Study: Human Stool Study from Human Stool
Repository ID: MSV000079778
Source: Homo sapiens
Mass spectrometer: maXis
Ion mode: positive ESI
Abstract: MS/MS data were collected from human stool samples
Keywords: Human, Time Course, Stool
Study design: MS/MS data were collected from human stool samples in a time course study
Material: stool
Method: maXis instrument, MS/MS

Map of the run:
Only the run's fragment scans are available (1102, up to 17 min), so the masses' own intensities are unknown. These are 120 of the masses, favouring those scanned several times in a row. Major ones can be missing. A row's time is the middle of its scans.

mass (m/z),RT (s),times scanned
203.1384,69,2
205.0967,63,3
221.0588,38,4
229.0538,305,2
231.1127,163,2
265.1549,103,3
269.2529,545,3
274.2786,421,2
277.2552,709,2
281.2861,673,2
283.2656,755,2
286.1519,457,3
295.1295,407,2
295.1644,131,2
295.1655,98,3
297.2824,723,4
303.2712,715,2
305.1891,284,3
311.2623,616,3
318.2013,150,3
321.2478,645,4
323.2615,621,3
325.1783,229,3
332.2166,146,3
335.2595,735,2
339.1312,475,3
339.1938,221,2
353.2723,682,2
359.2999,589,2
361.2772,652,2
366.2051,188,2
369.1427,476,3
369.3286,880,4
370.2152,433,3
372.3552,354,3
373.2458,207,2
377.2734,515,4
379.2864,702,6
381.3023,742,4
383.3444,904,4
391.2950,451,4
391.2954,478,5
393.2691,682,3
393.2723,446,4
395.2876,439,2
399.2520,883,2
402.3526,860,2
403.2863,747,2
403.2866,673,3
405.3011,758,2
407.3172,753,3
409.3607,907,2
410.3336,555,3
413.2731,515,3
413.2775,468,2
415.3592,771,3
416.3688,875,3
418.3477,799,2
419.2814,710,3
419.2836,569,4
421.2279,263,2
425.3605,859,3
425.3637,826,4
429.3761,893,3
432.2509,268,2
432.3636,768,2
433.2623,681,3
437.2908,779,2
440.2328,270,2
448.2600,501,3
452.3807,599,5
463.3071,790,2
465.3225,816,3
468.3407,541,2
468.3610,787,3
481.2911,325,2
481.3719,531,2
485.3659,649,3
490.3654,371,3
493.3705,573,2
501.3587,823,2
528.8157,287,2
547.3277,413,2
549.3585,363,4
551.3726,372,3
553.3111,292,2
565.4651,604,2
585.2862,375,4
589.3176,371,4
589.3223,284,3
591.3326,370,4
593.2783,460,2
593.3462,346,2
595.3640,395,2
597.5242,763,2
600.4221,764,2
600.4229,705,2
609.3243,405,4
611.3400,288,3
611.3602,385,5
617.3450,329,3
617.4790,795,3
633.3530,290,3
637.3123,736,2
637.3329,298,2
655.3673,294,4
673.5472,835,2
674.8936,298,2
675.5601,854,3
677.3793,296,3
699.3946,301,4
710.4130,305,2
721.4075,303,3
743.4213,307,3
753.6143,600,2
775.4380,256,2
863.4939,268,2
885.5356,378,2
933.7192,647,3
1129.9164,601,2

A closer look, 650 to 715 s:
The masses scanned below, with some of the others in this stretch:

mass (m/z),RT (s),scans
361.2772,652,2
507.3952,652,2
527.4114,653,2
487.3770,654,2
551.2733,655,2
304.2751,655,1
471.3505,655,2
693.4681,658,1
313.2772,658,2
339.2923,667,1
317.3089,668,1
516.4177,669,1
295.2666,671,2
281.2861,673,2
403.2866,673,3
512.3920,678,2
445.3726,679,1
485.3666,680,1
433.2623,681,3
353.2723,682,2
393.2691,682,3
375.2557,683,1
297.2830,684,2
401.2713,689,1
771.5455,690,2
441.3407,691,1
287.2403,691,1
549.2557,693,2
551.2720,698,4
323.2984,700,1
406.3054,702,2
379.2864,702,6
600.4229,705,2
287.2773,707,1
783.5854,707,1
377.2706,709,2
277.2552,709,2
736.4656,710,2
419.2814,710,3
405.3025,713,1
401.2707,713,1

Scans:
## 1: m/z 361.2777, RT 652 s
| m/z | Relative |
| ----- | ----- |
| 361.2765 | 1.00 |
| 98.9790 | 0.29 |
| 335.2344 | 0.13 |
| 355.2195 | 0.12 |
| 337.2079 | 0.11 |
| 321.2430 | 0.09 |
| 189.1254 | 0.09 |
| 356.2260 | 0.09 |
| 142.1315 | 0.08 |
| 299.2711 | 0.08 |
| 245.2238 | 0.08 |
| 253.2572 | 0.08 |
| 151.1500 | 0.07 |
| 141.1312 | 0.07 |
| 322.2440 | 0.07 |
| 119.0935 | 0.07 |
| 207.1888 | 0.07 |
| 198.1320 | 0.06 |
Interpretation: Low-mass fragments fit 151.1500 C11H19+.

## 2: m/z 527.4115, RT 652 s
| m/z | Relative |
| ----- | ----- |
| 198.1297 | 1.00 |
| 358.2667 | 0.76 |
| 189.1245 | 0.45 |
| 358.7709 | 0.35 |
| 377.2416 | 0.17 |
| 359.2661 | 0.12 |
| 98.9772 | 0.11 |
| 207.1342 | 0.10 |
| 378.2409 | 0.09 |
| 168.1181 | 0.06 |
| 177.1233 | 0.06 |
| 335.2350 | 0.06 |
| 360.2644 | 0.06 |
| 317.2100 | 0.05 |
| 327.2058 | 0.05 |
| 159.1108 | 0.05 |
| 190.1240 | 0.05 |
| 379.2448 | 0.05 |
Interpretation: Candidate ion formulas, none certain: C28H55N4O5+, score 0.11.

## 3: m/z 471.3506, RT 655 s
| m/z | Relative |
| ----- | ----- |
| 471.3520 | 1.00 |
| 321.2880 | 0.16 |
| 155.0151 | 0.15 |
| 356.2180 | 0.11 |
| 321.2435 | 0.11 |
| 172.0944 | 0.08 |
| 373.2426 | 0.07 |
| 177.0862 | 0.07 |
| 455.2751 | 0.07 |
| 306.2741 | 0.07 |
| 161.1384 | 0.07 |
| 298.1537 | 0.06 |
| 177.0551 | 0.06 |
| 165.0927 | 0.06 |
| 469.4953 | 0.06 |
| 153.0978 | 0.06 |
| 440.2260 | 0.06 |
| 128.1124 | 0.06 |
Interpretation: Ion formula probably C30H47O4+. A better scan would help confirm this.

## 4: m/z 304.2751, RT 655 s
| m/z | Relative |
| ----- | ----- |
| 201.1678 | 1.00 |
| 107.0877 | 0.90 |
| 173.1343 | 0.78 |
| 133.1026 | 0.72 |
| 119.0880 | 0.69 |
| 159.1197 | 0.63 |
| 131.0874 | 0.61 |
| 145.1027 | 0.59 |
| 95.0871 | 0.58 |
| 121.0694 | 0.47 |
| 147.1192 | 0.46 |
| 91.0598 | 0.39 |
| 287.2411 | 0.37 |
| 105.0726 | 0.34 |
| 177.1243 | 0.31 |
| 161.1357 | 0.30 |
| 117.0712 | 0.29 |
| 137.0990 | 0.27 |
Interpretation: Low-mass fragments fit 95.0871 C7H11+.

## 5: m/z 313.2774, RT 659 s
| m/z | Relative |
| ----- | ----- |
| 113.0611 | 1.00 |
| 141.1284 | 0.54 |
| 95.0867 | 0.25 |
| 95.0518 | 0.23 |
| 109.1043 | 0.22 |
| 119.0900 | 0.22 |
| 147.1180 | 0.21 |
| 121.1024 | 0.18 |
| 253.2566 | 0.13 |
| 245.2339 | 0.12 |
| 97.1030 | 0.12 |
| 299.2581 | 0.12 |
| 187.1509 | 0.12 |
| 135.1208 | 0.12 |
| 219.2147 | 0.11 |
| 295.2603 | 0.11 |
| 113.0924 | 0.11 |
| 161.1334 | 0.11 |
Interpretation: Losses from the precursor: C2H4O2 to 253.2566. Ion formula probably C19H37O3+. Another ion of the same compound would help confirm this. (p = 0.52)

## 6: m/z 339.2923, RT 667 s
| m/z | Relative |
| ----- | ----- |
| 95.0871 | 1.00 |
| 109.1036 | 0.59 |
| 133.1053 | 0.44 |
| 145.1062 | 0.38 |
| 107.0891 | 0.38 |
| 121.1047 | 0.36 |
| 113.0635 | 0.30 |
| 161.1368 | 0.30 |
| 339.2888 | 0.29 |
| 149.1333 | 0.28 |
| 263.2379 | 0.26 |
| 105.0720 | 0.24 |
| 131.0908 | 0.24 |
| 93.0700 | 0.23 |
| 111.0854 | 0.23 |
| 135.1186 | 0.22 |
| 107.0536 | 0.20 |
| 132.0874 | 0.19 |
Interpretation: Low-mass fragments fit 149.1333 C11H17+, 135.1186 C10H15+, 95.0871 C7H11+.

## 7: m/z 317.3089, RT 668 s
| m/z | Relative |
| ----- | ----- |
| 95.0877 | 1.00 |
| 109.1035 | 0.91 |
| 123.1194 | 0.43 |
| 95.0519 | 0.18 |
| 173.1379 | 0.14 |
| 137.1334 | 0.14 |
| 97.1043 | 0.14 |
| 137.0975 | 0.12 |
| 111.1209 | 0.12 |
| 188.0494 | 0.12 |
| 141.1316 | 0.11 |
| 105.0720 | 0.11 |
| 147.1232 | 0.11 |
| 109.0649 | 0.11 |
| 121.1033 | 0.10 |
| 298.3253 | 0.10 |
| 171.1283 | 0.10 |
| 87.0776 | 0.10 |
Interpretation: No confident match or formula.

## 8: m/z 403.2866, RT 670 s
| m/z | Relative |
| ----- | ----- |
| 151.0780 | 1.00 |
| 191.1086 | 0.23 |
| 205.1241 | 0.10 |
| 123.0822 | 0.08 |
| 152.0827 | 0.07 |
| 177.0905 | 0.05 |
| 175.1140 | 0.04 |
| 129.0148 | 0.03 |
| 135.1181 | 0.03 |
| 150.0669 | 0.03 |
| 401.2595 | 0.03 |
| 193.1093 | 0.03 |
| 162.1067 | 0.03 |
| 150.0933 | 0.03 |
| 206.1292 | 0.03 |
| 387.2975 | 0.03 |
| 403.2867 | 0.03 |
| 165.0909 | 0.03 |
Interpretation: Ion formula probably C25H39O4+. A better scan would help confirm this. Some main peaks are unassigned, so the spectrum may be mixed.

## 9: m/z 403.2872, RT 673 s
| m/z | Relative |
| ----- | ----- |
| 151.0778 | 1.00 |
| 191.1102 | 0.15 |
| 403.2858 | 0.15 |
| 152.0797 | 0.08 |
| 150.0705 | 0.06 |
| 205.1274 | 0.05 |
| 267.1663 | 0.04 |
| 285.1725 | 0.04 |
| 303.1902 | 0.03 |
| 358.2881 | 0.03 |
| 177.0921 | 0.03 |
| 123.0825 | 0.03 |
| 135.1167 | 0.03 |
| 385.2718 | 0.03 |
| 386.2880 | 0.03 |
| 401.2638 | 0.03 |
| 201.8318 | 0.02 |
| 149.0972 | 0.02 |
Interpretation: Ion formula probably C25H39O4+. A better scan would help confirm this. Some main peaks are unassigned, so the spectrum may be mixed.

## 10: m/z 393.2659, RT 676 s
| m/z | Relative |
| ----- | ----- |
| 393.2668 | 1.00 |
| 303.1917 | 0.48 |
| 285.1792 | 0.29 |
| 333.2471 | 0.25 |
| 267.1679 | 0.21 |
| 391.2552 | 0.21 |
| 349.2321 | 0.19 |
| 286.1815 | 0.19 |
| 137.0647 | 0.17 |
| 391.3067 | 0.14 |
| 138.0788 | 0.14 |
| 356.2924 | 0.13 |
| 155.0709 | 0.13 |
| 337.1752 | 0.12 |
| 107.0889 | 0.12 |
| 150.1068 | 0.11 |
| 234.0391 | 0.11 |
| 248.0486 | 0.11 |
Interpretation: Losses from the precursor: C2H4O2 to 333.2471.

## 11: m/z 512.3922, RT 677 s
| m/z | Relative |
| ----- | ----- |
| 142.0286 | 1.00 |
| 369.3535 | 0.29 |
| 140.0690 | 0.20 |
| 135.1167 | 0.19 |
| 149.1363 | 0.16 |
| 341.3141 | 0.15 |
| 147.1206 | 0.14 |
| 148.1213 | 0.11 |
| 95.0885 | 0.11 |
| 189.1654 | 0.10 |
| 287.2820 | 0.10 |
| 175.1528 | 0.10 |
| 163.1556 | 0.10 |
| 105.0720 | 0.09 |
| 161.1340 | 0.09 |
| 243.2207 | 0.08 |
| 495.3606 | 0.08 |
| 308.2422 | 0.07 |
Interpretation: The ion is C29H55NO4P+. A better scan would help confirm this. (p = 0.90)

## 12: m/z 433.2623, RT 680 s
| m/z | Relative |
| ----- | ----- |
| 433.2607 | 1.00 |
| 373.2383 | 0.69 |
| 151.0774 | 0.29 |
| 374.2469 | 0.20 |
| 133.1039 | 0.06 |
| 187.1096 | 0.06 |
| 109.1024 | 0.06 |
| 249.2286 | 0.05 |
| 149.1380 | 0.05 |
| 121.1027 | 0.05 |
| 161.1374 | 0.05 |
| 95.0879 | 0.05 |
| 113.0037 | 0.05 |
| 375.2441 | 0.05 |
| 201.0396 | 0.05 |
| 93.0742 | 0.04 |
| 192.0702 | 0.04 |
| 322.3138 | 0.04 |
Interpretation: Losses from the precursor: C2H4O2 to 373.2383. Low-mass fragments fit 149.1380 C5H17N4O+, 121.1027 C9H13+, 109.1024 C8H13+.

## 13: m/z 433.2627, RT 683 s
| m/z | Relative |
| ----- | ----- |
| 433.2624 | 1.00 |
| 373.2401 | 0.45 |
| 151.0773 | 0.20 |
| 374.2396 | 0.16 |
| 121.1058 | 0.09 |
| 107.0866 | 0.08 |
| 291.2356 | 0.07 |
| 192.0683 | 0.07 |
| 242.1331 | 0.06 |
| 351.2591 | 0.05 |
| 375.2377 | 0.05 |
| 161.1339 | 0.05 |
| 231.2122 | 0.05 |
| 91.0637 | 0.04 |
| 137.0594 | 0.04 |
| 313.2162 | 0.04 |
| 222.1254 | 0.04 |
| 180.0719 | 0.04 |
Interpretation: Losses from the precursor: C2H4O2 to 373.2401. Low-mass fragments fit 107.0866 C8H11+.

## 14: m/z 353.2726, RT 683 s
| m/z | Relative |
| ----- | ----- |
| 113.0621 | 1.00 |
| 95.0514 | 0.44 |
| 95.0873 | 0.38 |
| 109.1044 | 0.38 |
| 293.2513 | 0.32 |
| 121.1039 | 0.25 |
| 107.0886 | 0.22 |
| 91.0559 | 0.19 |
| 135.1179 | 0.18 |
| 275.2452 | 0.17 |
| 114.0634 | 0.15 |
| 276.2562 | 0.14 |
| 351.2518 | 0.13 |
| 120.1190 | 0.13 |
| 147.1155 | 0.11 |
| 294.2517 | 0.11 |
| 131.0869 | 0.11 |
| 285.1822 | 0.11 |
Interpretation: Losses from the precursor: C2H4O2 to 293.2513. Low-mass fragments fit 135.1179 C10H15+, 95.0873 C7H11+.

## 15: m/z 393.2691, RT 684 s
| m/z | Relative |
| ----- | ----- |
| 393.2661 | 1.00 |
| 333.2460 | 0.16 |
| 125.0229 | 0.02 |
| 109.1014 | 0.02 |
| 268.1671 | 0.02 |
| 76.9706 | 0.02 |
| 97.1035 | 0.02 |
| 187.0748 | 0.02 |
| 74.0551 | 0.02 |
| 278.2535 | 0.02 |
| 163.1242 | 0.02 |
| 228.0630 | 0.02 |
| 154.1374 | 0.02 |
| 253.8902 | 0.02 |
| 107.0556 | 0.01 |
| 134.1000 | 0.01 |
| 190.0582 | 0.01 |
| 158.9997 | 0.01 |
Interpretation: Losses from the precursor: C2H4O2 to 333.2460.

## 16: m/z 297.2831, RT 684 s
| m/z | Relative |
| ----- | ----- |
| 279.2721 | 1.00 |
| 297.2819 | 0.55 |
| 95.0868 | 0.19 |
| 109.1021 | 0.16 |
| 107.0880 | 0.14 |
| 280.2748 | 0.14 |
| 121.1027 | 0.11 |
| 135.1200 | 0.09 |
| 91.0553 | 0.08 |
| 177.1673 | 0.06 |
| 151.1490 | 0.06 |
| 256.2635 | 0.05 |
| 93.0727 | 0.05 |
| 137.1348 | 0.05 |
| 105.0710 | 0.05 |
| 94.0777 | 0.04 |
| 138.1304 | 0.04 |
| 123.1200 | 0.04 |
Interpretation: Losses from the precursor: H2O to 279.2721. Low-mass fragments fit 151.1490 C11H19+, 109.1021 C8H13+, 95.0868 C7H11+.

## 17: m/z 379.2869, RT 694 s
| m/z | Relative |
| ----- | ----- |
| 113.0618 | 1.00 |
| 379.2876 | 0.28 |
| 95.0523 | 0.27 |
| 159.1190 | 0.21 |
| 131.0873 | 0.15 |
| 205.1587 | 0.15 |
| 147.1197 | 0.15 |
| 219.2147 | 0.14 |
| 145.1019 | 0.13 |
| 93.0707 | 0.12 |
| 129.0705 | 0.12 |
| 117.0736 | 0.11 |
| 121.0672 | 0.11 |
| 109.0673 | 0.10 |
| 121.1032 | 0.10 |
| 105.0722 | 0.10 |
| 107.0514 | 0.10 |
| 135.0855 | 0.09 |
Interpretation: Ion formula probably C23H39O4+. A better scan would help confirm this. Some main peaks are unassigned, so the spectrum may be mixed.

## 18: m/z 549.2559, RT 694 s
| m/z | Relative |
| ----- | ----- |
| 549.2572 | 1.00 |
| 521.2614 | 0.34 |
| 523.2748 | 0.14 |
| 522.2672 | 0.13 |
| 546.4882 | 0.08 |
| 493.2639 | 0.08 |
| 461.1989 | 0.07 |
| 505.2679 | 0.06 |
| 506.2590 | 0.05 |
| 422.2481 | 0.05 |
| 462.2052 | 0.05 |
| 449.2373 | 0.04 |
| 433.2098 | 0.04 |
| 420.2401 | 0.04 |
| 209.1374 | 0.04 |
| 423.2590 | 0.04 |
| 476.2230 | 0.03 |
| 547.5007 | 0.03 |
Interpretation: Losses from the precursor: CO to 521.2614, CO2 to 505.2679.

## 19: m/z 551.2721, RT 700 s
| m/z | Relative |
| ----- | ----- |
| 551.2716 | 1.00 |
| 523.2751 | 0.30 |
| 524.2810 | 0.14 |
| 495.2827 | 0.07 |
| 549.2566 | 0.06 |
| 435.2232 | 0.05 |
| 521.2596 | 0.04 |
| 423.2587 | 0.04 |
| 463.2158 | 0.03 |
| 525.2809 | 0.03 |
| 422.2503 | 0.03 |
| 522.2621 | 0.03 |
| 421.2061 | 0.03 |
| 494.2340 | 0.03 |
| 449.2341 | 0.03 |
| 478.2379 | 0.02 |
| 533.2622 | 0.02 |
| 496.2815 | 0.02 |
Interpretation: Losses from the precursor: CO to 523.2751, CH2O to 521.2596.

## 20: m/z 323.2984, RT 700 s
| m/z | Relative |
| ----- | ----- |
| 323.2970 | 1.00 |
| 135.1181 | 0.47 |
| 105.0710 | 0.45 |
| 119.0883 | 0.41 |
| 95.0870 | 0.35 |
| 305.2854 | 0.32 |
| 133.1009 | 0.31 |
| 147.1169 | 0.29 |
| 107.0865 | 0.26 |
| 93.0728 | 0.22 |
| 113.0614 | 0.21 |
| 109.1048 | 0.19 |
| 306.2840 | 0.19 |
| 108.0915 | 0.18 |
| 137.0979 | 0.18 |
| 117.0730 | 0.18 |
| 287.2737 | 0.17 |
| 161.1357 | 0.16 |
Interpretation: Low-mass fragments fit 137.0979 C9H13O+, 135.1181 C10H15+, 113.0614 C6H9O2+, 107.0865 C8H11+, 95.0870 C7H11+.

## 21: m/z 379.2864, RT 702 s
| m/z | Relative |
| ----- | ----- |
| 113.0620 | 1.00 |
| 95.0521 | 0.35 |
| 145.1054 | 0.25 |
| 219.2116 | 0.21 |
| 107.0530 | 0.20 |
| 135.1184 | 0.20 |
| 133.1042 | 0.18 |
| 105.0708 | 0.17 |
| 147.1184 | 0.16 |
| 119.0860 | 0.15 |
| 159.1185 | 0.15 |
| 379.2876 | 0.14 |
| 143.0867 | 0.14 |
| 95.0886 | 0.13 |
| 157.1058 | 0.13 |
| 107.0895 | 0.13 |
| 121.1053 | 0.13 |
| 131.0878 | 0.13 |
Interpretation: Ion formula probably C23H39O4+. A better scan would help confirm this. Some main peaks are unassigned, so the spectrum may be mixed.

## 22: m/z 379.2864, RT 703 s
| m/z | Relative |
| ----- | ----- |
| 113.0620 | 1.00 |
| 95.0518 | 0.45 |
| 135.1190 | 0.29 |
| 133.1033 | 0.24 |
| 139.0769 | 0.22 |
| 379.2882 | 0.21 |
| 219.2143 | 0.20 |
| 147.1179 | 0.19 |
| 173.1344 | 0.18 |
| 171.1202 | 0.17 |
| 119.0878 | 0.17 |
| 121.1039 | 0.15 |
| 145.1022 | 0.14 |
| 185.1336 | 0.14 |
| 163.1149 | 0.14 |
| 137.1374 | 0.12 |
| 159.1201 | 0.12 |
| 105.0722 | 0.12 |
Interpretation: Ion formula probably C23H39O4+. This spectrum alone may not be enough to confirm it. Some main peaks are unassigned, so the spectrum may be mixed.

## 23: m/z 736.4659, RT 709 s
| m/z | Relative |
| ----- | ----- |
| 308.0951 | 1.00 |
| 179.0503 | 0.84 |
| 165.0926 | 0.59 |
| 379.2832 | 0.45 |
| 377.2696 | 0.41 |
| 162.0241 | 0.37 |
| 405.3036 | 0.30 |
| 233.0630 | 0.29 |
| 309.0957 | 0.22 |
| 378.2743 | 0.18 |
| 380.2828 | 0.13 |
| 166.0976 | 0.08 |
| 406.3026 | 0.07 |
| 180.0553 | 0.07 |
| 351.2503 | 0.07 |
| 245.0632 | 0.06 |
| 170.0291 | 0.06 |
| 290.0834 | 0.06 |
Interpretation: Ion C39H66N3O8S+, likely [M+H]+ of C39H65N3O8S; structure open. (p = 0.85)

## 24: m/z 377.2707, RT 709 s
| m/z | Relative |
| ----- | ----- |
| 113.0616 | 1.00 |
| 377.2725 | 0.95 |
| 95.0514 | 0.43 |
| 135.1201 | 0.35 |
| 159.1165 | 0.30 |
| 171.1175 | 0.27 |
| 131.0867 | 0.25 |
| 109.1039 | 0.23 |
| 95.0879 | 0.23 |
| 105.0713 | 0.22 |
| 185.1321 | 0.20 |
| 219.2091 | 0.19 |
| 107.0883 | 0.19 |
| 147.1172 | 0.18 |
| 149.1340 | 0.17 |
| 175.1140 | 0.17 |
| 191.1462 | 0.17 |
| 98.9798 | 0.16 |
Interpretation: Low-mass fragments fit 149.1340 C11H17+, 113.0616 C6H9O2+.

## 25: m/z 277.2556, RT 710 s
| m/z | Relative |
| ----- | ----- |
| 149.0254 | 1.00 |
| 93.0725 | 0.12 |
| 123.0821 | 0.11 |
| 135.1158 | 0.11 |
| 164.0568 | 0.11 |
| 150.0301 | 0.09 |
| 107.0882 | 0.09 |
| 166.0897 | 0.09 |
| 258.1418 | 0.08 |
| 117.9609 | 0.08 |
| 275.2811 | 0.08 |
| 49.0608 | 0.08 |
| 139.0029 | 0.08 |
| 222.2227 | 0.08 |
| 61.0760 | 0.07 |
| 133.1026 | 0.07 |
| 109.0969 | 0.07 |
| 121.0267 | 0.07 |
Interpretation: Low-mass fragments fit 123.0821 C8H11O+, 61.0760 C2H9N2+.

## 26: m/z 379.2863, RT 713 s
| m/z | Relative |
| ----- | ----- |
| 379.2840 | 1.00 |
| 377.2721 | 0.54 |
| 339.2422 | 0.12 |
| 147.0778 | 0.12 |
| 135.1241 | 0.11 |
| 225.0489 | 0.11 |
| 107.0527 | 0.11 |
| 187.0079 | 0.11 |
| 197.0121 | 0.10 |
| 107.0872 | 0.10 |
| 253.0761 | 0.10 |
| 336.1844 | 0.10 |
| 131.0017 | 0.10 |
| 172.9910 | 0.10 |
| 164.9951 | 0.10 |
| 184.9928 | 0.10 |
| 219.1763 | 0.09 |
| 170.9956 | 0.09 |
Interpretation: Ion formula probably C23H39O4+. A better scan would help confirm this.

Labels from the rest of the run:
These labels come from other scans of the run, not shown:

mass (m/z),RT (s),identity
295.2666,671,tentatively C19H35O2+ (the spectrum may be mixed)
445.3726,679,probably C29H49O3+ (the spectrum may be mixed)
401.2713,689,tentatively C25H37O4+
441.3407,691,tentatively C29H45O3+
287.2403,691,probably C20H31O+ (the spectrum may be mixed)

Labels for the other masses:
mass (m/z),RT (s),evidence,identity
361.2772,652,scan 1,unlabelled
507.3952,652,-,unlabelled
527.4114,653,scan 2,unlabelled
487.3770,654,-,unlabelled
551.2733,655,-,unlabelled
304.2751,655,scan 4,unlabelled
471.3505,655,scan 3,tentatively C30H47O4+
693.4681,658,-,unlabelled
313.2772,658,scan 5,tentatively C19H37O3+
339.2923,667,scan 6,unlabelled
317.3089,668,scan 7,unlabelled
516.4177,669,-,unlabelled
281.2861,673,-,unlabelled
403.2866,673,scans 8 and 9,tentatively C25H39O4+ (the spectrum may be mixed)
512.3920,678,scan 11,probably C29H55NO4P+
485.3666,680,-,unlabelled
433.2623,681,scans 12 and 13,unlabelled
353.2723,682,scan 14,unlabelled
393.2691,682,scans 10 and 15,unlabelled
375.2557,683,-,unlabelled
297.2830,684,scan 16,unlabelled
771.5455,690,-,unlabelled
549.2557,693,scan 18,unlabelled
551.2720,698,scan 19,unlabelled
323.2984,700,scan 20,unlabelled
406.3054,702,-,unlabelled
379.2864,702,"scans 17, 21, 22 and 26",tentatively C23H39O4+ (the spectrum may be mixed)
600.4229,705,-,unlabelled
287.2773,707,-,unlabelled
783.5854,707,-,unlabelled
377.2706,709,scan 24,unlabelled
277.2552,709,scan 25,unlabelled
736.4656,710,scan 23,probably C39H65N3O8S [M+H]+
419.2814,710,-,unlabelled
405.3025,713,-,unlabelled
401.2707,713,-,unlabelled